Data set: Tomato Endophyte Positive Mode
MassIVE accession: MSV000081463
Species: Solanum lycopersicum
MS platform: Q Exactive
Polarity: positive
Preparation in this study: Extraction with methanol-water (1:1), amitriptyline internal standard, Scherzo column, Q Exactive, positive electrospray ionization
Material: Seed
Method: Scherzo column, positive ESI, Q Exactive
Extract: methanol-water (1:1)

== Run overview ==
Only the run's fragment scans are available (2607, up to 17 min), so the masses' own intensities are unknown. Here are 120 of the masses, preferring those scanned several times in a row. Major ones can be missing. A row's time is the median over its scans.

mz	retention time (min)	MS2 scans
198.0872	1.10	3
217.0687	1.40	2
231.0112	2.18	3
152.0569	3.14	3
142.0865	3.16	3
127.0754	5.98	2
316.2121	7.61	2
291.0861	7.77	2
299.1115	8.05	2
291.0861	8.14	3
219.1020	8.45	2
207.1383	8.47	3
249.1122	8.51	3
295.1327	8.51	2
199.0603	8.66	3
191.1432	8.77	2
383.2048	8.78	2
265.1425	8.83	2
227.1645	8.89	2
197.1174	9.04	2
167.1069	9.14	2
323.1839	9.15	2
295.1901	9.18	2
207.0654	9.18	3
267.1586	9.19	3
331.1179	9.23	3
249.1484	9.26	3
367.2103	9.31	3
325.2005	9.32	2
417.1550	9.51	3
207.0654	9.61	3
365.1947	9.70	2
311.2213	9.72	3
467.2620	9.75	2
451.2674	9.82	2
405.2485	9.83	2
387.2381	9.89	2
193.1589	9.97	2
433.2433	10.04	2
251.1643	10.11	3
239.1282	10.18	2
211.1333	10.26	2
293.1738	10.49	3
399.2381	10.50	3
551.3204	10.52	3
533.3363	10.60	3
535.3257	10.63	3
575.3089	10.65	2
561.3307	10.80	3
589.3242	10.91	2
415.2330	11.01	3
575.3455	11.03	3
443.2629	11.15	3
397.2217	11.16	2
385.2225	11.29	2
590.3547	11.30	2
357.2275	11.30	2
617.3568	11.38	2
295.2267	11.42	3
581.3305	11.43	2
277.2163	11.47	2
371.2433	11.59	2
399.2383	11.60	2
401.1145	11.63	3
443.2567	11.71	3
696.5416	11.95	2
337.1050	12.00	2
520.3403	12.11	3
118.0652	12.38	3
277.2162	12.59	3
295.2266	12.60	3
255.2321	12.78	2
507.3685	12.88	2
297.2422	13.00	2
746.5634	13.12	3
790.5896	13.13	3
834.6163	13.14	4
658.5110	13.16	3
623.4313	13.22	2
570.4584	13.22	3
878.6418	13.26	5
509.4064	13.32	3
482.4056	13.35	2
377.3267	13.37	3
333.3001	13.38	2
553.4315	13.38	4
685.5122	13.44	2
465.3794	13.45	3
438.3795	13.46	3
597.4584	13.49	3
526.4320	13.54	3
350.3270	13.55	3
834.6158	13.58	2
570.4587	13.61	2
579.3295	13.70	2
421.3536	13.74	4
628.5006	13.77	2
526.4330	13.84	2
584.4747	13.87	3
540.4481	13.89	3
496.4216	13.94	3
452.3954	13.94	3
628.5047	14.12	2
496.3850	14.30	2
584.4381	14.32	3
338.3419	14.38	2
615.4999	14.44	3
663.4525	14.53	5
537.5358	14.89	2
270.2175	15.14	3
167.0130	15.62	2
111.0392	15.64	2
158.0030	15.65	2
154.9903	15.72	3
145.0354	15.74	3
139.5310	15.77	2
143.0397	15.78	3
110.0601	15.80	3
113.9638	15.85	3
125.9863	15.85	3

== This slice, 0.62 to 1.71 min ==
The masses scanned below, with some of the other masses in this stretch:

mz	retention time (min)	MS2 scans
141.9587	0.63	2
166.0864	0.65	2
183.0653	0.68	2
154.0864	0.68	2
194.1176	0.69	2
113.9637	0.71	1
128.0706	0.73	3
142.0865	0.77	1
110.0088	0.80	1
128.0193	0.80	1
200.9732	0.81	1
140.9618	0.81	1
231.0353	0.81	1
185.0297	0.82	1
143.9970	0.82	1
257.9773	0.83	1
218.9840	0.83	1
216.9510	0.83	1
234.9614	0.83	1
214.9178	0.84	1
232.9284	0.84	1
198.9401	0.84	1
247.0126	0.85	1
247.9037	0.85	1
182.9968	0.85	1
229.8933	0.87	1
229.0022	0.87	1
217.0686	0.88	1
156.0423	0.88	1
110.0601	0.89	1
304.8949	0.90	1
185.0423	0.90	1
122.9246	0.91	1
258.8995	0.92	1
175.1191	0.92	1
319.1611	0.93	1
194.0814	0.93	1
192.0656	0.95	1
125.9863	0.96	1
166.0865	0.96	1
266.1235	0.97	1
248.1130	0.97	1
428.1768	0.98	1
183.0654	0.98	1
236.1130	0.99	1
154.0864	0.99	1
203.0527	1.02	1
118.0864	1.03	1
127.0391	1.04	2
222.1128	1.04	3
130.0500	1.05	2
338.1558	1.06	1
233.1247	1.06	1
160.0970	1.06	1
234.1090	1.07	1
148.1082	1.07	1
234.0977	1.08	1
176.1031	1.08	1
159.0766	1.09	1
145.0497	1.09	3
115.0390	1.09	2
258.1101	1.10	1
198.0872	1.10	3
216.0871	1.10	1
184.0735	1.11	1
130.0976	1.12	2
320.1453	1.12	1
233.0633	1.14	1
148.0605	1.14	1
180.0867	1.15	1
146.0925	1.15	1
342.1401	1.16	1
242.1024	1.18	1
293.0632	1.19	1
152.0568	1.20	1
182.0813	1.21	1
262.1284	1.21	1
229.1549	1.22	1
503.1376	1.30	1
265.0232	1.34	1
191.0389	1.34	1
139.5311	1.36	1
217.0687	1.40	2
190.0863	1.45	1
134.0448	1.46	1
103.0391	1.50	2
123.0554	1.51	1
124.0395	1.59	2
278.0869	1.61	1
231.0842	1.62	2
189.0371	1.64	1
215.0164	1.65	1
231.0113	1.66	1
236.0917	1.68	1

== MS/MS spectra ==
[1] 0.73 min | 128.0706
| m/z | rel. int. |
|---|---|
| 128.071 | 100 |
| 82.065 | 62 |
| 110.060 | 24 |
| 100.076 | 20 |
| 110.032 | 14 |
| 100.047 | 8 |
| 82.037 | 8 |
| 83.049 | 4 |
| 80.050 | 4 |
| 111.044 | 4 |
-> The ion is C6H10NO2+.

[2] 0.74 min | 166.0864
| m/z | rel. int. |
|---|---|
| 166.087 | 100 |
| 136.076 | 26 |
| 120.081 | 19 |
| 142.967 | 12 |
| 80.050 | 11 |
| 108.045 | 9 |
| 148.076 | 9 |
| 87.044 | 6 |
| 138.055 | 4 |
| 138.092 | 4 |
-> The ion is C9H12NO2+.

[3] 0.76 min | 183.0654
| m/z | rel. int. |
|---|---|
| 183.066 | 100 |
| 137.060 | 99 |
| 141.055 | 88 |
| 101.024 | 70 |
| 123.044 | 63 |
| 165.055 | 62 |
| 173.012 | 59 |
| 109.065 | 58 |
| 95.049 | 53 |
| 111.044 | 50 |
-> The ion is C9H11O4+.

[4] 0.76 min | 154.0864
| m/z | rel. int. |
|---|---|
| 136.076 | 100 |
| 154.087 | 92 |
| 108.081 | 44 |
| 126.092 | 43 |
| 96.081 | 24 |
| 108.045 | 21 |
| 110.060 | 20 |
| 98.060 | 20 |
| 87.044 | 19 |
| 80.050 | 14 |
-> The ion is C8H12NO2+.

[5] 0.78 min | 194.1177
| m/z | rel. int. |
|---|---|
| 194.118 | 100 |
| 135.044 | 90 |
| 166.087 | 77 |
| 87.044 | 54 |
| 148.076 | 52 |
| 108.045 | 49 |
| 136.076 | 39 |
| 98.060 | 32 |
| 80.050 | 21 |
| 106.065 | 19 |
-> Likely formula C11H15NO2 ([M+H]+, ion C11H16NO2+).
Chance of each structure: isoproterenol, CC(C)NCC(O)c1ccc(O)c(O)c1 as [M+H-H2O]+: 5%; 2-phenyl-2-(propylamino)acetic acid, CCCNC(C(=O)O)c1ccccc1 as [M+H]+: 5%; 2-phenyl-2-(propan-2-ylamino)acetic acid, CC(C)NC(C(=O)O)c1ccccc1 as [M+H]+: 3%; something else: 87%

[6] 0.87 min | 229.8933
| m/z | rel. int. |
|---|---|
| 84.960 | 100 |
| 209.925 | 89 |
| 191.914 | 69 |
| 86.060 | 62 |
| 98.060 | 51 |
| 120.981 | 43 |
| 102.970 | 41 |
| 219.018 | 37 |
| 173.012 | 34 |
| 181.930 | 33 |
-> Likely inorganic or metal-containing ion. A better scan would help confirm this.

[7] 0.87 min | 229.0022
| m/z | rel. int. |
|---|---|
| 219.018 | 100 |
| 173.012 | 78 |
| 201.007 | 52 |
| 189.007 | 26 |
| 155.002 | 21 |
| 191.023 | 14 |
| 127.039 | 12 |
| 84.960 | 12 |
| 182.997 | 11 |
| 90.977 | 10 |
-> Likely metal adduct ion.

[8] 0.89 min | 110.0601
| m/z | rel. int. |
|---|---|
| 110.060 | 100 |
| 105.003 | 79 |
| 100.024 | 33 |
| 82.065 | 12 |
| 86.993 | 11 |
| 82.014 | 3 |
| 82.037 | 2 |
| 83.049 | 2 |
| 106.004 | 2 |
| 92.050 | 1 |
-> The ion is C6H8NO+. Much of the strong signal is not assigned to this ion.

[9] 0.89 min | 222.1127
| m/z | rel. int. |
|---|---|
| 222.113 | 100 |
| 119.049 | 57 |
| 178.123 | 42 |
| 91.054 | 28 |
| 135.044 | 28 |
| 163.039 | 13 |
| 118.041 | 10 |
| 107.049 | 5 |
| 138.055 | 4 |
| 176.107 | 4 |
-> Fragment formulas: 178.123 C11H16NO+, 119.049 C8H7O+. The ion is C12H16NO3+.

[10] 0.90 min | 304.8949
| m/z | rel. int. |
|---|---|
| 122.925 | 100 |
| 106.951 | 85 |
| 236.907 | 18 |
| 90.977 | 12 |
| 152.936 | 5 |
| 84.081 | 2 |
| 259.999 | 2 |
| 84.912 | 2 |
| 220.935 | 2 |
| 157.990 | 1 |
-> Likely inorganic or metal-containing ion.

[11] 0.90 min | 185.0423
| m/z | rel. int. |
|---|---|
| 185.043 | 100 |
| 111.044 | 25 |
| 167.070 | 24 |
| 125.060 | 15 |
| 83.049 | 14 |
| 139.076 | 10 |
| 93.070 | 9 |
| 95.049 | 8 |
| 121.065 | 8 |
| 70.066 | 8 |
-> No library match. No formula scored well. Fragments with one fitting formula: 83.049 C5H7O+.

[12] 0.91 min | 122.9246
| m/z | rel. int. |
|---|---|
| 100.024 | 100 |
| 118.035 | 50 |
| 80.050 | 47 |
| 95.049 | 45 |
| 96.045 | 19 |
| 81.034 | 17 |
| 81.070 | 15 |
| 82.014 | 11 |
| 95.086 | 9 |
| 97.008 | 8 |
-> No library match. No formula scored well.

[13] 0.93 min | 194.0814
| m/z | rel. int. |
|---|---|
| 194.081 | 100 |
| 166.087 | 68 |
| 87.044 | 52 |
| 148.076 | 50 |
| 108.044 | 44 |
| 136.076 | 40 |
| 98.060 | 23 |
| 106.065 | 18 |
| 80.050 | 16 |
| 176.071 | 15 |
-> The ion is C10H12NO3+.

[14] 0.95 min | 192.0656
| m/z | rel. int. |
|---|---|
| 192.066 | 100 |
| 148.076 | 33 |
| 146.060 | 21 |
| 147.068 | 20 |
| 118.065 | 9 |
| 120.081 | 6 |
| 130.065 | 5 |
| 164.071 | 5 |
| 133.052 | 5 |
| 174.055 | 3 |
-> Assigned product ions: 148.076 C9H10NO+, 146.060 C9H8NO+. Likely formula C10H9NO3 ([M+H]+, ion C10H10NO3+).

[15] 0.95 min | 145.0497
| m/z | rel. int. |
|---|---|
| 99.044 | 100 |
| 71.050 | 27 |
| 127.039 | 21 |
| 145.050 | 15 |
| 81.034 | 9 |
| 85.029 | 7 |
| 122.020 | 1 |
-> Fragment formulas: 127.039 C6H7O3+, 99.044 C5H7O2+, 85.029 C4H5O2+, 81.034 C5H5O+, 71.050 C4H7O+. The ion is C6H9O4+.

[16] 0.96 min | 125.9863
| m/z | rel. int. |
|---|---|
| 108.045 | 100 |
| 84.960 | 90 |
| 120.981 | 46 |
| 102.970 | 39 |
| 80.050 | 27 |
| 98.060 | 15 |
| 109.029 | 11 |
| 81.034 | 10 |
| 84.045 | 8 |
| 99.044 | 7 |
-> Reads as calcium adduct ion (CaC3H4NO2+).

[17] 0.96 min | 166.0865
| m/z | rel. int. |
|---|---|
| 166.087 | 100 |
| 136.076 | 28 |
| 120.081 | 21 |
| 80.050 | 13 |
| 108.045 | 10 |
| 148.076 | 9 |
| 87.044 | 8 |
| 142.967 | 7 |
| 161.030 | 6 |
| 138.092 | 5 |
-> Fragments: 136.076 C8H10NO+, 120.081 C8H10N+, 80.050 C5H6N+. The ion is C9H12NO2+.

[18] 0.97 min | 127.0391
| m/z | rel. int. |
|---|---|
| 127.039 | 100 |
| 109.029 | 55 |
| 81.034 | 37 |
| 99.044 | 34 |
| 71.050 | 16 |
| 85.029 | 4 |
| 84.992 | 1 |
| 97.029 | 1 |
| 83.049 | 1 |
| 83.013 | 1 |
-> The ion is C6H7O3+.

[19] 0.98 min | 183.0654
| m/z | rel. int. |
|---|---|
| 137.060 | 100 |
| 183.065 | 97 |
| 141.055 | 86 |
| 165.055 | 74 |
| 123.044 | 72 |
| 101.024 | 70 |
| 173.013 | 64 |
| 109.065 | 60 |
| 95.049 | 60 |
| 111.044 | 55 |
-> Assigned ions: 141.055 C7H9O3+, 137.060 C8H9O2+. The ion is C9H11O4+.

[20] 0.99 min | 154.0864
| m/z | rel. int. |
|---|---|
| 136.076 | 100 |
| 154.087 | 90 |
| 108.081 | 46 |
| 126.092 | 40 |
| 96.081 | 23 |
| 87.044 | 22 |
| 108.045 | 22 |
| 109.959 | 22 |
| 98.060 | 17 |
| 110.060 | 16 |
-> The ion is C8H12NO2+.

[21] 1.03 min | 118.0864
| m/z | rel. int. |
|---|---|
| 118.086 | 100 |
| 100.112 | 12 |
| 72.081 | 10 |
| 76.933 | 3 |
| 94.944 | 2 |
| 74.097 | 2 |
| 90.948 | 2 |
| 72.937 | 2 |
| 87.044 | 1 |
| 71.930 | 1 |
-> The ion is C5H12NO2+.

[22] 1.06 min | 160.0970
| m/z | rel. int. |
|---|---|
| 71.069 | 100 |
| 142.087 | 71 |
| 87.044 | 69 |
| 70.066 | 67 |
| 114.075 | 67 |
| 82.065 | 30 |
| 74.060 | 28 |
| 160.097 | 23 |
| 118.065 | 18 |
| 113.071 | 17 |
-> Likely formula C7H13NO3 ([M+H]+, ion C7H14NO3+).

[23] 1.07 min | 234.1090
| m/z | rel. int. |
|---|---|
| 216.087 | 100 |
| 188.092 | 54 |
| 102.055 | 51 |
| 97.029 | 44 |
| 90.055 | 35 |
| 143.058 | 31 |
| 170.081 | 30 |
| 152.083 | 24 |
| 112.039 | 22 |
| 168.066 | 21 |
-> Assigned ions: 102.055 C4H8NO2+, 97.029 C5H5O2+. Likely formula C8H15N3O5 ([M+H]+, ion C8H16N3O5+). Class: Carboxylic acids and derivatives.
Chance of each structure for C8H15N3O5 [M+H]+: Asn-Thr, CC(O)C(NC(=O)C(N)CC(N)=O)C(=O)O: 41%; something else: 59%

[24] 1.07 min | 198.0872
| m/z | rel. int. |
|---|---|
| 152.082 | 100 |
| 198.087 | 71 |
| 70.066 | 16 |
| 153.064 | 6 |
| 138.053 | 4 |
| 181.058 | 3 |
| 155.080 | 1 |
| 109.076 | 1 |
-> Appears at about the same time as scan 23, and the two masses fit one molecule, C8H15N3O5, as [M+H]+ there and [M+H-2H2O]+ here. That would make the ion C8H12N3O3+.

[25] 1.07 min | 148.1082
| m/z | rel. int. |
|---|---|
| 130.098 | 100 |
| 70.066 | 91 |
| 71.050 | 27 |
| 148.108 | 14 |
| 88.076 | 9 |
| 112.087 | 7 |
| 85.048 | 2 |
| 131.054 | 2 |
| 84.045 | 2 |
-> [M+H]+ of C5H13N3O2, probably 2-(4,4-dihydroxybutyl)guanidine, NC(N)=NCCCC(O)O.
Chance of each structure for C5H13N3O2 [M+H]+: 2-(4,4-dihydroxybutyl)guanidine, NC(N)=NCCCC(O)O: 72%; something else: 28%

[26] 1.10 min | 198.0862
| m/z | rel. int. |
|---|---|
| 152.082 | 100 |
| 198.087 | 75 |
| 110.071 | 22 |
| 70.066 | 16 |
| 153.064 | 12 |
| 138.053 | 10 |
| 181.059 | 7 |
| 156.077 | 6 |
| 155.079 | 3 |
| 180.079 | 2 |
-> Elutes with scan 23, and together they fit one molecule, C8H15N3O5, as [M+H]+ there and [M+H-2H2O]+ here. The ion is then C8H12N3O3+.
Chance of each structure for C8H11N3O3 [M+H]+: N-Acetylhistidine, CC(=O)NC(Cc1cnc[nH]1)C(=O)O: 23%; something else: 77%

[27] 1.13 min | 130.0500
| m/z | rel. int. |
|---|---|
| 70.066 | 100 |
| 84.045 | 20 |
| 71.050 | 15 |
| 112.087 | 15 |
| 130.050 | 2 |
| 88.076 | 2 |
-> The ion is C5H8NO3+.
Chance of each structure: Pyroglutamic acid, O=C1CCC(C(=O)O)N1 as [M+H]+: 37%; glutamic acid, NC(CCC(=O)O)C(=O)O as [M+H-H2O]+: 9%; 4-Oxoproline, O=C1CNC(C(=O)O)C1 as [M+H]+: 4%; something else: 50%

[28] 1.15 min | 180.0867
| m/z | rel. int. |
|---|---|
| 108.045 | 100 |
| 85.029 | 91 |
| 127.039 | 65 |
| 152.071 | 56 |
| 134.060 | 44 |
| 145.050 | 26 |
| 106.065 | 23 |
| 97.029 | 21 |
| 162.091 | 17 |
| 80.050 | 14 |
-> Tentative composition C6H14NO5+. A better scan would help confirm this.
Chance of each structure for C6H13NO5 [M+H]+: 2-amino-6-(hydroxymethyl)oxane-3,4,5-triol, NC1OC(CO)C(O)C(O)C1O: 23%; Scyllo-inosamine, NC1C(O)C(O)C(O)C(O)C1O: 3%; something else: 74%

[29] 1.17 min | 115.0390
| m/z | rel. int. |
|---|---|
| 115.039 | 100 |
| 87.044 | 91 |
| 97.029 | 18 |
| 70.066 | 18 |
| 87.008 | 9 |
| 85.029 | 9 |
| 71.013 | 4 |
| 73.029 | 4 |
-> Fragments: 97.029 C5H5O2+, 87.044 C4H7O2+, 87.008 C3H3O3+, 85.029 C4H5O2+, 73.029 C3H5O2+, 71.013 C3H3O2+. Level 4: C5H7O3+.

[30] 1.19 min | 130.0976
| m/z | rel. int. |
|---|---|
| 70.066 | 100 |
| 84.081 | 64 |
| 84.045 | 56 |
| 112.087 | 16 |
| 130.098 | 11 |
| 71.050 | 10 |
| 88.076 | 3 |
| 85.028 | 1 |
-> Elutes with scan 25, and together they fit one molecule, C5H13N3O2, as [M+H]+ there and [M+H-H2O]+ here. So this ion is probably C5H12N3O+.

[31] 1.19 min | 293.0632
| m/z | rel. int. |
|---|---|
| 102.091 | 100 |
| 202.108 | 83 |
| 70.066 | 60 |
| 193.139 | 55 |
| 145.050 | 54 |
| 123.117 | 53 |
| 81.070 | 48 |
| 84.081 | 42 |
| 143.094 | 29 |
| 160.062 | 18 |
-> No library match. No formula scored well. Fragments with one fitting formula: 145.050 C6H9O4+, 102.091 C5H12NO+, 84.081 C5H10N+, 81.070 C6H9+, 70.066 C4H8N+. Commonly read as 84.081 (lysine or pipecolate immonium), 70.066 (proline immonium), though other structures fit.

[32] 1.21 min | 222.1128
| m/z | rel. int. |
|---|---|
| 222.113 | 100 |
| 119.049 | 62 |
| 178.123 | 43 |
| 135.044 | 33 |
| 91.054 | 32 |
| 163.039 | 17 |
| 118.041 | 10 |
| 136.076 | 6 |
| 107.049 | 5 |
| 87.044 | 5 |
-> Fragments: 178.123 C11H16NO+, 163.039 C9H7O3+, 136.076 C8H10NO+, 135.044 C8H7O2+, 119.049 C8H7O+, 91.054 C7H7+. The ion is C12H16NO3+.

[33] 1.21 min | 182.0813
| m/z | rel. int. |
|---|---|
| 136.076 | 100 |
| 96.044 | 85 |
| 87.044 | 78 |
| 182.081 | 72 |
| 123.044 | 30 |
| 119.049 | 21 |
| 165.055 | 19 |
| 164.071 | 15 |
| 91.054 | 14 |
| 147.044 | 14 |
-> Assigned ions: 136.076 C8H10NO+, 96.044 C5H6NO+, 87.044 C4H7O2+. [M+H]+ of C9H11NO3; best candidate, uncertain: Tyrosine, NC(Cc1ccc(O)cc1)C(=O)O.
Chance of each structure for C9H11NO3 [M+H]+: Tyrosine, NC(Cc1ccc(O)cc1)C(=O)O: 65%; something else: 35%

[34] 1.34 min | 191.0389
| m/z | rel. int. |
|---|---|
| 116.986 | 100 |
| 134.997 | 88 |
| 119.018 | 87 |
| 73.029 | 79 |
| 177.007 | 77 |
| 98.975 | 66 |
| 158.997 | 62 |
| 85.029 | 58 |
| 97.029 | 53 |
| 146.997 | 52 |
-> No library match. No formula scored well. Fragments with one fitting formula: 97.029 C5H5O2+, 85.029 C4H5O2+, 73.029 C3H5O2+.

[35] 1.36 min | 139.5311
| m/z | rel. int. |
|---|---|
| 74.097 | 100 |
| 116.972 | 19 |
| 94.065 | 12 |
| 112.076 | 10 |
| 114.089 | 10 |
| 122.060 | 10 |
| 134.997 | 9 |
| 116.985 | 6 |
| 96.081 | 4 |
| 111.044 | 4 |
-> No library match. No formula scored well.

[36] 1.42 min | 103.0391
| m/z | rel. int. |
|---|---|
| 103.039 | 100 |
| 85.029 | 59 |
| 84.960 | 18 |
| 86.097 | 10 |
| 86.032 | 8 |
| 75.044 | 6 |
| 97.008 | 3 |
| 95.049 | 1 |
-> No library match. No formula scored well. Neutral losses: H2O to 85.029, CO to 75.044. Fragments with one fitting formula: 85.029 C4H5O2+, 75.044 C3H7O2+.

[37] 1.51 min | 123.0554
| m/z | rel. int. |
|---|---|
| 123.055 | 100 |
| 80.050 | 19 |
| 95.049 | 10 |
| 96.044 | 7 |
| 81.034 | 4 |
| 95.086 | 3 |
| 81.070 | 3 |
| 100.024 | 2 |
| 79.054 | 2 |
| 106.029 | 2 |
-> Fragments: 106.029 C6H4NO+, 96.044 C5H6NO+, 81.034 C5H5O+, 80.050 C5H6N+. [M+H]+ of C6H6N2O; best candidate, uncertain: Nicotinamide, NC(=O)c1cccnc1.
Chance of each structure for C6H6N2O [M+H]+: Nicotinamide, NC(=O)c1cccnc1: 51%; something else: 49%

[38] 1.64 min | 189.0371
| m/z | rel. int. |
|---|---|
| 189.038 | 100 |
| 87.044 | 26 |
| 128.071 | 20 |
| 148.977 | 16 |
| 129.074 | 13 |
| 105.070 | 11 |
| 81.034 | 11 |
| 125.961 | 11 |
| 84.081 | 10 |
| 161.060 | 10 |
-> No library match. No formula scored well. Fragments with one fitting formula: 87.044 C4H7O2+.

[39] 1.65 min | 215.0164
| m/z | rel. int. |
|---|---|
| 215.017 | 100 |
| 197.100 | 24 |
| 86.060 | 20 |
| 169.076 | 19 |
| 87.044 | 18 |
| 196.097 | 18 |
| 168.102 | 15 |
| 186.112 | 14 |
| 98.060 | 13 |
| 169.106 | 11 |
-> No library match. No formula scored well. Fragments with one fitting formula: 87.044 C4H7O2+.

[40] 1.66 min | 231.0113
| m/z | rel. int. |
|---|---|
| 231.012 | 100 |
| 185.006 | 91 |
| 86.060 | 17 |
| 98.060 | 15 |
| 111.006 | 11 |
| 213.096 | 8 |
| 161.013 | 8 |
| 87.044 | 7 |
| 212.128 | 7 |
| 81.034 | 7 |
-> Fragment formulas: 185.006 C5H6NaO6+, 111.006 C3H4NaO3+. [M+Na]+ of C6H8O8; best candidate, uncertain: Hydroxycitric acid, O=C(O)CC(O)(C(=O)O)C(O)C(=O)O.
Chance of each structure for C6H8O8 [M+Na]+: Hydroxycitric acid, O=C(O)CC(O)(C(=O)O)C(O)C(=O)O: 58%; (2,3-diformyloxy-2,3-dihydroxypropyl) formate, O=COCC(O)(OC=O)C(O)OC=O: 4%; something else: 38%

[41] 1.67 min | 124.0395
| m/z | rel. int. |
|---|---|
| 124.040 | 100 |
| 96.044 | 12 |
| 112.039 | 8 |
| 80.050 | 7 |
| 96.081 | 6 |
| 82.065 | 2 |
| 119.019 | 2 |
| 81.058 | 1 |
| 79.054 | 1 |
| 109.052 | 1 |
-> Likely formula C6H5NO2 ([M+H]+, ion C6H6NO2+). A better scan would help confirm this.
Chance of each structure for C6H5NO2 [M+H]+: nicotinic acid, O=C(O)c1cccnc1: 11%; 1H-azepine-2,3-dione, O=c1cccc[nH]c1=O: 3%; something else: 86%

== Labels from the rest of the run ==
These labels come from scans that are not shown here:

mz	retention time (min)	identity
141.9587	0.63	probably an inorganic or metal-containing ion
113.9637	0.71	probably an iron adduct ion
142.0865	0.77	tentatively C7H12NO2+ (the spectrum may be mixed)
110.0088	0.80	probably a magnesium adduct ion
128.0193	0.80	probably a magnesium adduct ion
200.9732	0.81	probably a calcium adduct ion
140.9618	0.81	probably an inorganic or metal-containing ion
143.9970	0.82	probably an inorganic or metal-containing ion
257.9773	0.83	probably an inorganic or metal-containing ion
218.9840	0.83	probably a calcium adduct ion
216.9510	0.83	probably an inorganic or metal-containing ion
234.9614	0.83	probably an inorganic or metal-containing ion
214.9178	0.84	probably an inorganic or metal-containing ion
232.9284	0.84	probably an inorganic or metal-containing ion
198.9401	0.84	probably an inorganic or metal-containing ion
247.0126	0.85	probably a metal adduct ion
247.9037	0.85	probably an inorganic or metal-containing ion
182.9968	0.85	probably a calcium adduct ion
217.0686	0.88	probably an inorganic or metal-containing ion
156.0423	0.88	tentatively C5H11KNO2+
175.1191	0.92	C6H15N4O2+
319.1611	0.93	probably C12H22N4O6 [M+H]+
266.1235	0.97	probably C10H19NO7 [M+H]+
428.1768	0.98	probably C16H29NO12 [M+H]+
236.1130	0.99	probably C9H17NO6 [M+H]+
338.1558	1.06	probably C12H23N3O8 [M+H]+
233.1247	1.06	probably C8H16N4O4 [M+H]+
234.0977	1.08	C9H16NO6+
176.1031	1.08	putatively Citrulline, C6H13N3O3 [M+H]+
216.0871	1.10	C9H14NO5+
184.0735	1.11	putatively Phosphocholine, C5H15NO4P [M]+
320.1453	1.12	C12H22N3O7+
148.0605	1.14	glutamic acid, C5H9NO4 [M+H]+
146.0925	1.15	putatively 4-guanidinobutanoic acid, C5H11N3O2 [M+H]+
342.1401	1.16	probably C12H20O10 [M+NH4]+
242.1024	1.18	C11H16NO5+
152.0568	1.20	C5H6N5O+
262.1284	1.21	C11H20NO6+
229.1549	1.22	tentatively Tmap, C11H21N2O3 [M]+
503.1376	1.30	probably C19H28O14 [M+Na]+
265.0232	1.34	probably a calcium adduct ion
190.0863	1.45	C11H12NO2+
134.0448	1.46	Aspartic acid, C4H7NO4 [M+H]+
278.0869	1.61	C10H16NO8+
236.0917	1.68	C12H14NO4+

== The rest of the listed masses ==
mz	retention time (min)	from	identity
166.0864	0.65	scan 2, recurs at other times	C9H12NO2+ (perhaps background, or a peak's tail)
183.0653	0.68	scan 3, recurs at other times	C9H11O4+ (perhaps background, or a peak's tail)
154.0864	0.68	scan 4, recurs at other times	C8H12NO2+ (perhaps background, or a peak's tail)
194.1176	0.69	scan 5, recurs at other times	probably C11H15NO2 [M+H]+ (perhaps background, or a peak's tail)
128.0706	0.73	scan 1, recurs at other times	C6H10NO2+ (perhaps background, or a peak's tail)
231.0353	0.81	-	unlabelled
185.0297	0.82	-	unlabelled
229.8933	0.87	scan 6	probably an inorganic or metal-containing ion
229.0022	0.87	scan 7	probably a metal adduct ion
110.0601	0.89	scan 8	probably C6H8NO+ (the spectrum may be mixed)
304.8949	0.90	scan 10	probably an inorganic or metal-containing ion
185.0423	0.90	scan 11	unlabelled
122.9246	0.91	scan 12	unlabelled
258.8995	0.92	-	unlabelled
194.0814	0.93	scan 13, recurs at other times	C10H12NO3+ (perhaps background, or a peak's tail)
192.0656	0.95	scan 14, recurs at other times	probably C10H9NO3 [M+H]+ (perhaps background, or a peak's tail)
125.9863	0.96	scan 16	probably a calcium adduct ion
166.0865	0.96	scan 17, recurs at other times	C9H12NO2+ (perhaps background, or a peak's tail)
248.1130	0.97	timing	probably [M+H-H2O]+ of the molecule that gives 266.1235 (C10H19NO7)
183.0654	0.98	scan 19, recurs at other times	C9H11O4+ (perhaps background, or a peak's tail)
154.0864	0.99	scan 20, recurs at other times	C8H12NO2+ (perhaps background, or a peak's tail)
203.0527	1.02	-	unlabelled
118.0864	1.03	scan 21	probably C5H12NO2+
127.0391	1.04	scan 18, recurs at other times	C6H7O3+ (perhaps background, or a peak's tail)
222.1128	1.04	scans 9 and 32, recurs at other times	C12H16NO3+ (perhaps background, or a peak's tail)
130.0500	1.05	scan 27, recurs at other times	C5H8NO3+ (perhaps background, or a peak's tail)
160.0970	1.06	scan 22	probably C7H13NO3 [M+H]+
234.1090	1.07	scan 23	probably C8H15N3O5 [M+H]+
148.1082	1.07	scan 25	likely 2-(4,4-dihydroxybutyl)guanidine, C5H13N3O2 [M+H]+
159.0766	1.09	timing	probably [M+H-NH3]+ of the molecule that gives 176.1031 (putatively Citrulline)
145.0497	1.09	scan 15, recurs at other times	C6H9O4+ (perhaps background, or a peak's tail)
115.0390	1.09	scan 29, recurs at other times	C5H7O3+ (perhaps background, or a peak's tail)
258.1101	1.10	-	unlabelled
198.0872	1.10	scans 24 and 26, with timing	probably [M+H-2H2O]+ of the molecule that gives 234.1090 (C8H15N3O5)
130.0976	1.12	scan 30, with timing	probably [M+H-H2O]+ of the molecule that gives 148.1082 (likely 2-(4,4-dihydroxybutyl)guanidine)
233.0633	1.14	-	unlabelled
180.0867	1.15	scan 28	tentatively C6H14NO5+
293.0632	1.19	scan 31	unlabelled
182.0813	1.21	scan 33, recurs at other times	tentatively Tyrosine, C9H11NO3 [M+H]+ (perhaps background, or a peak's tail)
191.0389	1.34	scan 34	unlabelled
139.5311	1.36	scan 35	unlabelled
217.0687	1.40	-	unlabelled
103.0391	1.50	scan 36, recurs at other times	unlabelled (perhaps background, or a peak's tail)
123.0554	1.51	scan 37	tentatively Nicotinamide, C6H6N2O [M+H]+
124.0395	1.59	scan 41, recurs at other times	probably C6H5NO2 [M+H]+ (perhaps background, or a peak's tail)
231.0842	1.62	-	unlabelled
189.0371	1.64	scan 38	unlabelled
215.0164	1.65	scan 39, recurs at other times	unlabelled (perhaps background, or a peak's tail)
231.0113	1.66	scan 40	tentatively Hydroxycitric acid, C6H8O8 [M+Na]+

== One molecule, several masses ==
- At 0.97 min, 2 masses probably come from one molecule, C10H19NO7: 266.1235 [M+H]+ and 248.1130 [M+H-H2O]+.
- At 1.07 min, 2 masses probably come from one molecule, C8H15N3O5: 234.1090 [M+H]+ and 198.0872 [M+H-2H2O]+.
- At 1.07 min, 2 masses probably come from one molecule, likely 2-(4,4-dihydroxybutyl)guanidine (C5H13N3O2): 148.1082 [M+H]+ and 130.0976 [M+H-H2O]+.
- At 1.08 min, 2 masses probably come from one molecule, putatively Citrulline (C6H13N3O3): 176.1031 [M+H]+ and 159.0766 [M+H-NH3]+.